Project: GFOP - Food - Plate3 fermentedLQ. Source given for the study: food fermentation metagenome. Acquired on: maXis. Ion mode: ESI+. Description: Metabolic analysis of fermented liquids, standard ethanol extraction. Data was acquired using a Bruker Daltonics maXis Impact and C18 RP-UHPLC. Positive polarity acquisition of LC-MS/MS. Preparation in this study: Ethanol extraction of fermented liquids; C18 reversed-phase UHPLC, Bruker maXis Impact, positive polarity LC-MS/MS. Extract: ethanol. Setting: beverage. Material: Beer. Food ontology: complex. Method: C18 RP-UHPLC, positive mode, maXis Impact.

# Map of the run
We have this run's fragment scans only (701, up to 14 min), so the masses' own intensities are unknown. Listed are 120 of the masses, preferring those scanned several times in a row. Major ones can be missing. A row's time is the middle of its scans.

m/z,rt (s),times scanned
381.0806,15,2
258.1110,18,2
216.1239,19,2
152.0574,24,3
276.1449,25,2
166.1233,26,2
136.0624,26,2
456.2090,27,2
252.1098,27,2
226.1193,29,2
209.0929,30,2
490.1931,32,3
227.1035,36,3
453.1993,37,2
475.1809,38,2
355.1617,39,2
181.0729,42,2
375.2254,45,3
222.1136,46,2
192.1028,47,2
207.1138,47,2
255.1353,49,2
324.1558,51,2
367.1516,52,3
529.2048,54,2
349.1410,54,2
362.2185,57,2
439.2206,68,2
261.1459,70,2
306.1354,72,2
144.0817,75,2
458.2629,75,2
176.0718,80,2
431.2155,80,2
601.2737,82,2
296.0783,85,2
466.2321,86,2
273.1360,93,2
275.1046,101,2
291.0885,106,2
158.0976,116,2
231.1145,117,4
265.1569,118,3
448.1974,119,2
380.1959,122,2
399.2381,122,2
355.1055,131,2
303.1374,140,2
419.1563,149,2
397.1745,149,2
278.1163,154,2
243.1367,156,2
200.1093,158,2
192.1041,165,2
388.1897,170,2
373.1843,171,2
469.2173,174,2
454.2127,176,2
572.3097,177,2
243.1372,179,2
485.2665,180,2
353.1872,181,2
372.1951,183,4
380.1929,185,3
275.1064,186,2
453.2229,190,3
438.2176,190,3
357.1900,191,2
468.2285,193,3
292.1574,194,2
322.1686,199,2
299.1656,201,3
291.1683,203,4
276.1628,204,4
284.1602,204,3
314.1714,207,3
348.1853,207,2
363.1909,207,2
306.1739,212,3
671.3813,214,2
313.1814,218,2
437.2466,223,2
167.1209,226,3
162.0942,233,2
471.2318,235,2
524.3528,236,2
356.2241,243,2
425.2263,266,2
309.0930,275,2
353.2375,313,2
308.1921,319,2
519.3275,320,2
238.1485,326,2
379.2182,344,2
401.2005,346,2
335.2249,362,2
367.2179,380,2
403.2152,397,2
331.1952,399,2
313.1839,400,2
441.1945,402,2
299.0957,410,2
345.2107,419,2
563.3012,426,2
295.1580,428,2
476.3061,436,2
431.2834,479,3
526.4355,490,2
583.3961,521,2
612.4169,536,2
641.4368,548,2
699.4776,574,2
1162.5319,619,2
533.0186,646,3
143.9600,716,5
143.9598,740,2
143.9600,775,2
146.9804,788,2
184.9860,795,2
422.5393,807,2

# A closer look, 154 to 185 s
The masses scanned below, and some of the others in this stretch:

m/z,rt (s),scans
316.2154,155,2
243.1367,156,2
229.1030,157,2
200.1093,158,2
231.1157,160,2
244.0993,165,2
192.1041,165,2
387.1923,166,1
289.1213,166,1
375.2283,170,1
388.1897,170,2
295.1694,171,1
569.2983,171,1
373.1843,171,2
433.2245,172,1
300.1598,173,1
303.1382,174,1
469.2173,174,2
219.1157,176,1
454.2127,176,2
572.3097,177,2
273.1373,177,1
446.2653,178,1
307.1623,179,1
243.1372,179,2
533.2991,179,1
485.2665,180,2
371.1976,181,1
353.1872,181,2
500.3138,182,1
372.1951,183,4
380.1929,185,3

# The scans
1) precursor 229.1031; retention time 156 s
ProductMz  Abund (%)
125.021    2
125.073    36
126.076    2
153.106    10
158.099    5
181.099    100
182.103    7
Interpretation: Tentatively cyclo(methionylpropyl), CSCCC1NC(=O)C2CCCN2C1=O or a related isomer (C10H16N2O2S, [M+H]+).
Annotated peaks:
125.073 = C6H9N2O+
181.099 = C9H13N2O2+

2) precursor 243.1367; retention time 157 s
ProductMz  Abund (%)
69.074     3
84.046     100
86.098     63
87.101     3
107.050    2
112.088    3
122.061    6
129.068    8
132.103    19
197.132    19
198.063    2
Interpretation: The ion is C11H19N2O4+.
Annotated peaks:
84.046 = C4H6NO+
86.098 = C5H12N+
122.061 = C7H8NO+
129.068 = C5H9N2O2+
132.103 = C6H14NO2+

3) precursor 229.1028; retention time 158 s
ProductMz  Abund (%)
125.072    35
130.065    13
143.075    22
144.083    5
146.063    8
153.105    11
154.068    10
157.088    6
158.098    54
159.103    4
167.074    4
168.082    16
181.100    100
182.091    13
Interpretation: Tentatively cyclo(methionylpropyl), CSCCC1NC(=O)C2CCCN2C1=O or a related isomer (C10H16N2O2S, [M+H]+). Likely class: Carboxylic acids and derivatives.
Annotated peaks:
125.072 = C6H9N2O+
130.065 = C9H8N+
144.083 = C10H10N+
146.063 = C9H8NO+
153.105 = C8H13N2O+
181.100 = C9H13N2O2+

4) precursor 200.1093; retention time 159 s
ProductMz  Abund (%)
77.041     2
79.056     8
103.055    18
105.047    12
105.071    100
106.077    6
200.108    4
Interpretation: The ion is C13H14NO+.
Annotated peaks:
79.056 = C6H7+
103.055 = C8H7+
105.071 = C8H9+
200.108 = C13H14NO+ (precursor)

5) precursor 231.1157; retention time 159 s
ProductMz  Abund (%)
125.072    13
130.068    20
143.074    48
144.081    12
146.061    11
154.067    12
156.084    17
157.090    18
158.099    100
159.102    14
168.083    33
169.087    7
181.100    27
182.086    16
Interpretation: Likely Tetrahydroharman-3-carboxylic acid, CC1NC(C(=O)O)Cc2c1[nH]c1ccccc21 or a close isomer (C13H14N2O2, [M+H]+). Likely class: Harmala alkaloids.
Ranked candidates for C13H14N2O2 [M+H]+:
Tetrahydroharman-3-carboxylic acid, CC1NC(C(=O)O)Cc2c1[nH]c1ccccc21: 0.42
something else: 0.58
Annotated peaks:
125.072 = C6H9N2O+
130.068 = C9H8N+
146.061 = C9H8NO+
154.067 = C11H8N+
158.099 = C11H12N+
168.083 = C12H10N+
181.100 = C9H13N2O2+

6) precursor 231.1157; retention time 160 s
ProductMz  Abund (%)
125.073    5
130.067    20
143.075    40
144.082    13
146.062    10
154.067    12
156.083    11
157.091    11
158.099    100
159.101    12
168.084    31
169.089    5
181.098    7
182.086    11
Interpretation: Likely Tetrahydroharman-3-carboxylic acid, CC1NC(C(=O)O)Cc2c1[nH]c1ccccc21 or a close isomer (C13H14N2O2, [M+H]+). Likely class: Harmala alkaloids.
Ranked candidates for C13H14N2O2 [M+H]+:
Tetrahydroharman-3-carboxylic acid, CC1NC(C(=O)O)Cc2c1[nH]c1ccccc21: 0.43
something else: 0.57
Annotated peaks:
125.073 = C6H9N2O+
130.067 = C9H8N+
144.082 = C10H10N+
146.062 = C9H8NO+
154.067 = C11H8N+
158.099 = C11H12N+
181.098 = C9H13N2O2+

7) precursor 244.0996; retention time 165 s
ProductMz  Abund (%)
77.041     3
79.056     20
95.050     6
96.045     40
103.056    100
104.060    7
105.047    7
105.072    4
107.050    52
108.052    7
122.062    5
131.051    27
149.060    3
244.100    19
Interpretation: The ion is C14H14NO3+.
Annotated peaks:
79.056 = C6H7+
95.050 = C6H7O+
96.045 = C5H6NO+
103.056 = C8H7+
107.050 = C7H7O+
122.062 = C7H8NO+
131.051 = C9H7O+
244.100 = C14H14NO3+ (precursor)

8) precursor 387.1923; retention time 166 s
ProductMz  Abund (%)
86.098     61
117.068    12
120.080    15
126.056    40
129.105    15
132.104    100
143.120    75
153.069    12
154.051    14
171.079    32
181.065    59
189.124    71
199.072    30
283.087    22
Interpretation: Small ions: 132.104 C6H14NO2+, 86.098 C5H12N+. Candidate ion formulas, none certain: C21H27N2O5+, score 0.13. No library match.

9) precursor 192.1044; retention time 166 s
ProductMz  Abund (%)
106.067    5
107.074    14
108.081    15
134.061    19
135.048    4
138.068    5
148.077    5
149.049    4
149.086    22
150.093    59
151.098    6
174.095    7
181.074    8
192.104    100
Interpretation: The ion is C11H14NO2+.
Annotated peaks:
106.067 = C7H8N+
108.081 = C7H10N+
134.061 = C8H8NO+
148.077 = C9H10NO+
150.093 = C9H12NO+
192.104 = C11H14NO2+ (precursor)

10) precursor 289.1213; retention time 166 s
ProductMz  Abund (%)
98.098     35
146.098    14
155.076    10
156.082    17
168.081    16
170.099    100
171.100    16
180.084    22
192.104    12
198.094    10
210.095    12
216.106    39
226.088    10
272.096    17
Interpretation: C15H17N2O4+; most likely C15H16N2O4 as [M+H]+. No structure assigned.
Ranked candidates for C15H16N2O4 [M+H]+:
O=C(O)CCC1NC(C(=O)O)Cc2c1[nH]c1ccccc21: 0.49
O=C(O)CCC1(C(=O)O)NCCc2c1[nH]c1ccccc21: 0.09
something else: 0.42
Annotated peaks:
98.098 = C6H12N+
146.098 = C10H12N+
156.082 = C11H10N+
168.081 = C12H10N+
170.099 = C12H12N+
192.104 = C11H14NO2+
198.094 = C13H12NO+
226.088 = C14H12NO2+
272.096 = C15H14NO4+

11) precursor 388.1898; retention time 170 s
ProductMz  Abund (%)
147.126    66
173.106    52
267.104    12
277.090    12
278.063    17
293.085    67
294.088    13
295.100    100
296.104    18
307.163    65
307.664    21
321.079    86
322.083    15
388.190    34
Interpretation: Small ions: 147.126 C5H15N4O+. No formula scored well. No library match.

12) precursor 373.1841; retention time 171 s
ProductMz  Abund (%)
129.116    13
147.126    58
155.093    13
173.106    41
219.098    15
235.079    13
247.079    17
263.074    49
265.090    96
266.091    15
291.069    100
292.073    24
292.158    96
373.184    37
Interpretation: Small ions: 147.126 C5H15N4O+. No formula scored well. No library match.

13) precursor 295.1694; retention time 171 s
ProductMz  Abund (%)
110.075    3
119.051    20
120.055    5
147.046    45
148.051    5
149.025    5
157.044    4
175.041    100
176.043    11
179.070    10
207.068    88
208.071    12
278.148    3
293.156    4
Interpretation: The ion is C15H23N2O4+.
Annotated peaks:
119.051 = C8H7O+
147.046 = C9H7O2+
149.025 = C8H5O3+
179.070 = C10H11O3+
207.068 = C11H11O4+

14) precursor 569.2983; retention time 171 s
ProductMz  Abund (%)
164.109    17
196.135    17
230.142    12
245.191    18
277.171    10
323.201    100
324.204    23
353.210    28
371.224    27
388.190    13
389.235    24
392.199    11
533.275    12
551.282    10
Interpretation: Precursor loses 2 H2O to 533.275, C6H12O6 to 389.235, C12H20O10 to 245.191. No formula scored well. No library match.

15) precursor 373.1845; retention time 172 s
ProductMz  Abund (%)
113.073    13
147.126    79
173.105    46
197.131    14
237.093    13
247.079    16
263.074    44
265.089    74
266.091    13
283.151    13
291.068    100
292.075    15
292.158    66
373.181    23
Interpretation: Small ions: 147.126 C5H15N4O+, 113.073 C5H9N2O+. No formula scored well. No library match.

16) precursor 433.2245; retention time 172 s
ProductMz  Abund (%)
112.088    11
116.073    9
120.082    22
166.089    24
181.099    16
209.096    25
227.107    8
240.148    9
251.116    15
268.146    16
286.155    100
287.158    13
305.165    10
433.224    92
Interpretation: C20H29N6O5+; most likely C20H28N6O5 as [M+H]+. No structure assigned.
Ranked candidates:
N=C(N)NCCCC(NC(=O)C1CCC(=O)N1)C(=O)NC(Cc1ccccc1)C(=O)O as [M+H]+ (in silico): 0.14
Glu-Arg-Phe, NC(N)=NCCCC(NC(=O)C(N)CCC(=O)O)C(=O)NC(Cc1ccccc1)C(=O)O as [M+H-H2O]+: 0.04
something else: 0.82
Annotated peaks:
112.088 = C5H10N3+
120.082 = C8H10N+
181.099 = C9H13N2O2+
240.148 = C10H18N5O2+
251.116 = C11H15N4O3+
268.146 = C16H18N3O+
305.165 = C15H21N4O3+
433.224 = C20H29N6O5+ (precursor)

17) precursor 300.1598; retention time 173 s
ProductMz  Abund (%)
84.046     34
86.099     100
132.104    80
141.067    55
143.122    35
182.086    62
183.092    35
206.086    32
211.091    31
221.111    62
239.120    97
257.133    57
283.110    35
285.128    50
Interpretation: Small ions: 132.104 C6H14NO2+, 86.099 C5H12N+, 84.046 C4H6NO+. No formula scored well. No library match.

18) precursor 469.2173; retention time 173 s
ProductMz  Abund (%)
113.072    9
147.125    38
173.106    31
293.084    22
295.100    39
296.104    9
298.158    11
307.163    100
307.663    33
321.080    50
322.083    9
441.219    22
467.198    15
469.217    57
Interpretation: Precursor loses C6H10O5 to 307.163. Small ions: 147.125 C5H15N4O+, 113.072 C5H9N2O+. No formula scored well. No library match.

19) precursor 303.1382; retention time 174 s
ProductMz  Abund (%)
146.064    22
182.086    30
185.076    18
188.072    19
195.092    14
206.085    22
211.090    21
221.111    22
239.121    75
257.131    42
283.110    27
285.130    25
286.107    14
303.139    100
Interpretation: Precursor loses H2O to 285.130, CH2O2 to 257.131, CH2O2 + H2O to 239.121. No formula scored well. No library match.

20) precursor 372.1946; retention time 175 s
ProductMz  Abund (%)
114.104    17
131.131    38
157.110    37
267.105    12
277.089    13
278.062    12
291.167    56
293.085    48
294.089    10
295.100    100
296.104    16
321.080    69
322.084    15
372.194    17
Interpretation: Small ions: 131.131 C5H15N4+. No formula scored well. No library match.

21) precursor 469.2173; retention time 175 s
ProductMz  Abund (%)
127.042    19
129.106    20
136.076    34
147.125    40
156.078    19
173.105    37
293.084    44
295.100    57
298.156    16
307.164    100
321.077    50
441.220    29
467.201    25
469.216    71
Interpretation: Precursor loses CO to 441.220, C6H10O5 to 307.164. Small ions: 147.125 C5H15N4O+. No formula scored well. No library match.

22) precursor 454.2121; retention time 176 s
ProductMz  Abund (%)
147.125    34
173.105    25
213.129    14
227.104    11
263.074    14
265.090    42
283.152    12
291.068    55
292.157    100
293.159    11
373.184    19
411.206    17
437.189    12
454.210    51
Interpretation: Precursor loses HNCO to 411.206, C6H10O5 to 292.157. Small ions: 147.125 C5H15N4O+. No formula scored well. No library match.

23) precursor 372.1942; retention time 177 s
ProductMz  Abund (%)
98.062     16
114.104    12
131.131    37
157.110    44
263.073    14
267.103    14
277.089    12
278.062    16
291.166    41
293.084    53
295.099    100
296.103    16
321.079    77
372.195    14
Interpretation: Small ions: 131.131 C5H15N4+, 98.062 C5H8NO+. No formula scored well. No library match.

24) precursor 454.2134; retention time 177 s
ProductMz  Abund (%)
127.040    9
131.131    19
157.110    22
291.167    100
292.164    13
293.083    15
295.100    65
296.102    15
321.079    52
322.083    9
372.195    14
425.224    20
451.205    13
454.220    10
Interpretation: Small ions: 131.131 C5H15N4+. No formula scored well. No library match.

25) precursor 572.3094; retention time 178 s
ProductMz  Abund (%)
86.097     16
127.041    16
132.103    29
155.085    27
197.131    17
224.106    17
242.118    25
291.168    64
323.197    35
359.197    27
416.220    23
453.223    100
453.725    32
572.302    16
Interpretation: C24H42N7O9+; most likely C24H41N7O9 as [M+H]+. No structure assigned. This scan alone may not settle the call.
Ranked candidates for C24H41N7O9 [M+H]+:
CC(C)C(NC(=O)CN)C(=O)NCC(=O)N1CCCC1C(=O)NC(CO)C(=O)NC(C(=O)NCC(=O)O)C(C)C (in silico): 0.06
CC(C)C(NC(=O)C(CO)NC(=O)CNC(=O)C1CCCN1C(=O)C(NC(=O)CN)C(C)C)C(=O)NCC(=O)O: 0.05
something else: 0.89
Annotated peaks:
86.097 = C5H12N+
127.041 = C6H7O3+
132.103 = C6H14NO2+
197.131 = C10H17N2O2+
291.168 = C11H23N4O5+
572.302 = C24H42N7O9+ (precursor)

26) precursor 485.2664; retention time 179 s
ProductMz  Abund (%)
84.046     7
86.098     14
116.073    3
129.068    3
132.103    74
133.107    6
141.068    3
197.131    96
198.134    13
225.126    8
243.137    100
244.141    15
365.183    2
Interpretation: Best ion formula, uncertain: C22H37N4O8+.
Annotated peaks:
84.046 = C4H6NO+
86.098 = C5H12N+
132.103 = C6H14NO2+
197.131 = C10H17N2O2+
225.126 = C11H17N2O3+
243.137 = C11H19N2O4+

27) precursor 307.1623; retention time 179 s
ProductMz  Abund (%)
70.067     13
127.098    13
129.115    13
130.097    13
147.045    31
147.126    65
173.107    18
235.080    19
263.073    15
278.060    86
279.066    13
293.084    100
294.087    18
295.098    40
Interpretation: Reads as metal adduct ion.

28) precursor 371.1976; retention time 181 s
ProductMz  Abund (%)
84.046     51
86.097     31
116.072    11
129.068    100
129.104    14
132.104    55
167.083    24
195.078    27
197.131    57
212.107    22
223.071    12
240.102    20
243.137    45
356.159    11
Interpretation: C16H27N4O6+; most likely C16H26N4O6 as [M+H]+. No structure assigned.
Ranked candidates for C16H26N4O6 [M+H]+:
CC(C)CC(NC(=O)C(CCC(N)=O)NC(=O)C1CCC(=O)N1)C(=O)O (in silico): 0.09
CCC(C)C(NC(=O)C(CCC(N)=O)NC(=O)C1CCC(=O)N1)C(=O)O (in silico): 0.03
something else: 0.88
Annotated peaks:
84.046 = C4H6NO+
86.097 = C5H12N+
116.072 = C5H10NO2+
129.068 = C5H9N2O2+
129.104 = C6H13N2O+
167.083 = C8H11N2O2+
195.078 = C9H11N2O3+
197.131 = C10H17N2O2+
212.107 = C14H14NO+
223.071 = C10H11N2O4+
243.137 = C11H19N2O4+

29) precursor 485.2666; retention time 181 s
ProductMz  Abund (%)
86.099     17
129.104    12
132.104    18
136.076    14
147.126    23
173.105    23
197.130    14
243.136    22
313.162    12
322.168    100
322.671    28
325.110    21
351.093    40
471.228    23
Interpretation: Best ion formula, uncertain: C22H37N4O8+. This scan alone may not settle the call.
Annotated peaks:
129.104 = C6H13N2O+
132.104 = C6H14NO2+
136.076 = C8H10NO+
173.105 = C6H13N4O2+
197.130 = C10H17N2O2+
243.136 = C11H19N2O4+
313.162 = C11H25N2O8+
322.168 = C17H24NO5+

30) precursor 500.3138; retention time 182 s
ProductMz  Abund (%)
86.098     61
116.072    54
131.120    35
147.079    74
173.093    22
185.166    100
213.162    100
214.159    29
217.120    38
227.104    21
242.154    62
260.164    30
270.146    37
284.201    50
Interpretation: Small ions: 131.120 C6H15N2O+, 116.072 C5H10NO2+, 86.098 C5H12N+. No formula scored well. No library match.

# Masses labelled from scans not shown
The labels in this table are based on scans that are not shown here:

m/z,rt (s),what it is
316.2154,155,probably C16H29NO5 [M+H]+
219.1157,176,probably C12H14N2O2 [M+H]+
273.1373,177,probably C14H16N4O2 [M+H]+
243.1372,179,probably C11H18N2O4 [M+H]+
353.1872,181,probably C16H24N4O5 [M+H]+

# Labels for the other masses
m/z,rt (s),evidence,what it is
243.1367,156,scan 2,C11H19N2O4+
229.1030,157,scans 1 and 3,"tentatively cyclo(methionylpropyl) or an isomer, C10H16N2O2S [M+H]+"
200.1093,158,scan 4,C13H14NO+
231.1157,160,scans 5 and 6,"likely Tetrahydroharman-3-carboxylic acid or an isomer, C13H14N2O2 [M+H]+"
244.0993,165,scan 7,C14H14NO3+
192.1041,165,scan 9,C11H14NO2+
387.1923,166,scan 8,unlabelled
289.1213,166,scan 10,probably C15H16N2O4 [M+H]+
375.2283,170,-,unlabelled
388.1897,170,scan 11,unlabelled
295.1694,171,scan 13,C15H23N2O4+
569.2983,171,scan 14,unlabelled
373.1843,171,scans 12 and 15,unlabelled
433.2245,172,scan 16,probably C20H28N6O5 [M+H]+
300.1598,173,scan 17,unlabelled
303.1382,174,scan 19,unlabelled
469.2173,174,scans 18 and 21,unlabelled
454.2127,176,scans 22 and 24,unlabelled
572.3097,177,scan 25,probably C24H41N7O9 [M+H]+
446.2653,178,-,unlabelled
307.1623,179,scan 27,probably a metal adduct ion
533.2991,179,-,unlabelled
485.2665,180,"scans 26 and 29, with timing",probably [2M+H]+ of the molecule that gives 243.1372 (C11H18N2O4)
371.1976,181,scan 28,probably C16H26N4O6 [M+H]+
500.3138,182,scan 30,unlabelled
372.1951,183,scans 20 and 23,unlabelled
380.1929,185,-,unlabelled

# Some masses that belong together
- At 179 s, 2 masses probably come from one molecule, C11H18N2O4: 243.1372 [M+H]+ and 485.2665 [2M+H]+.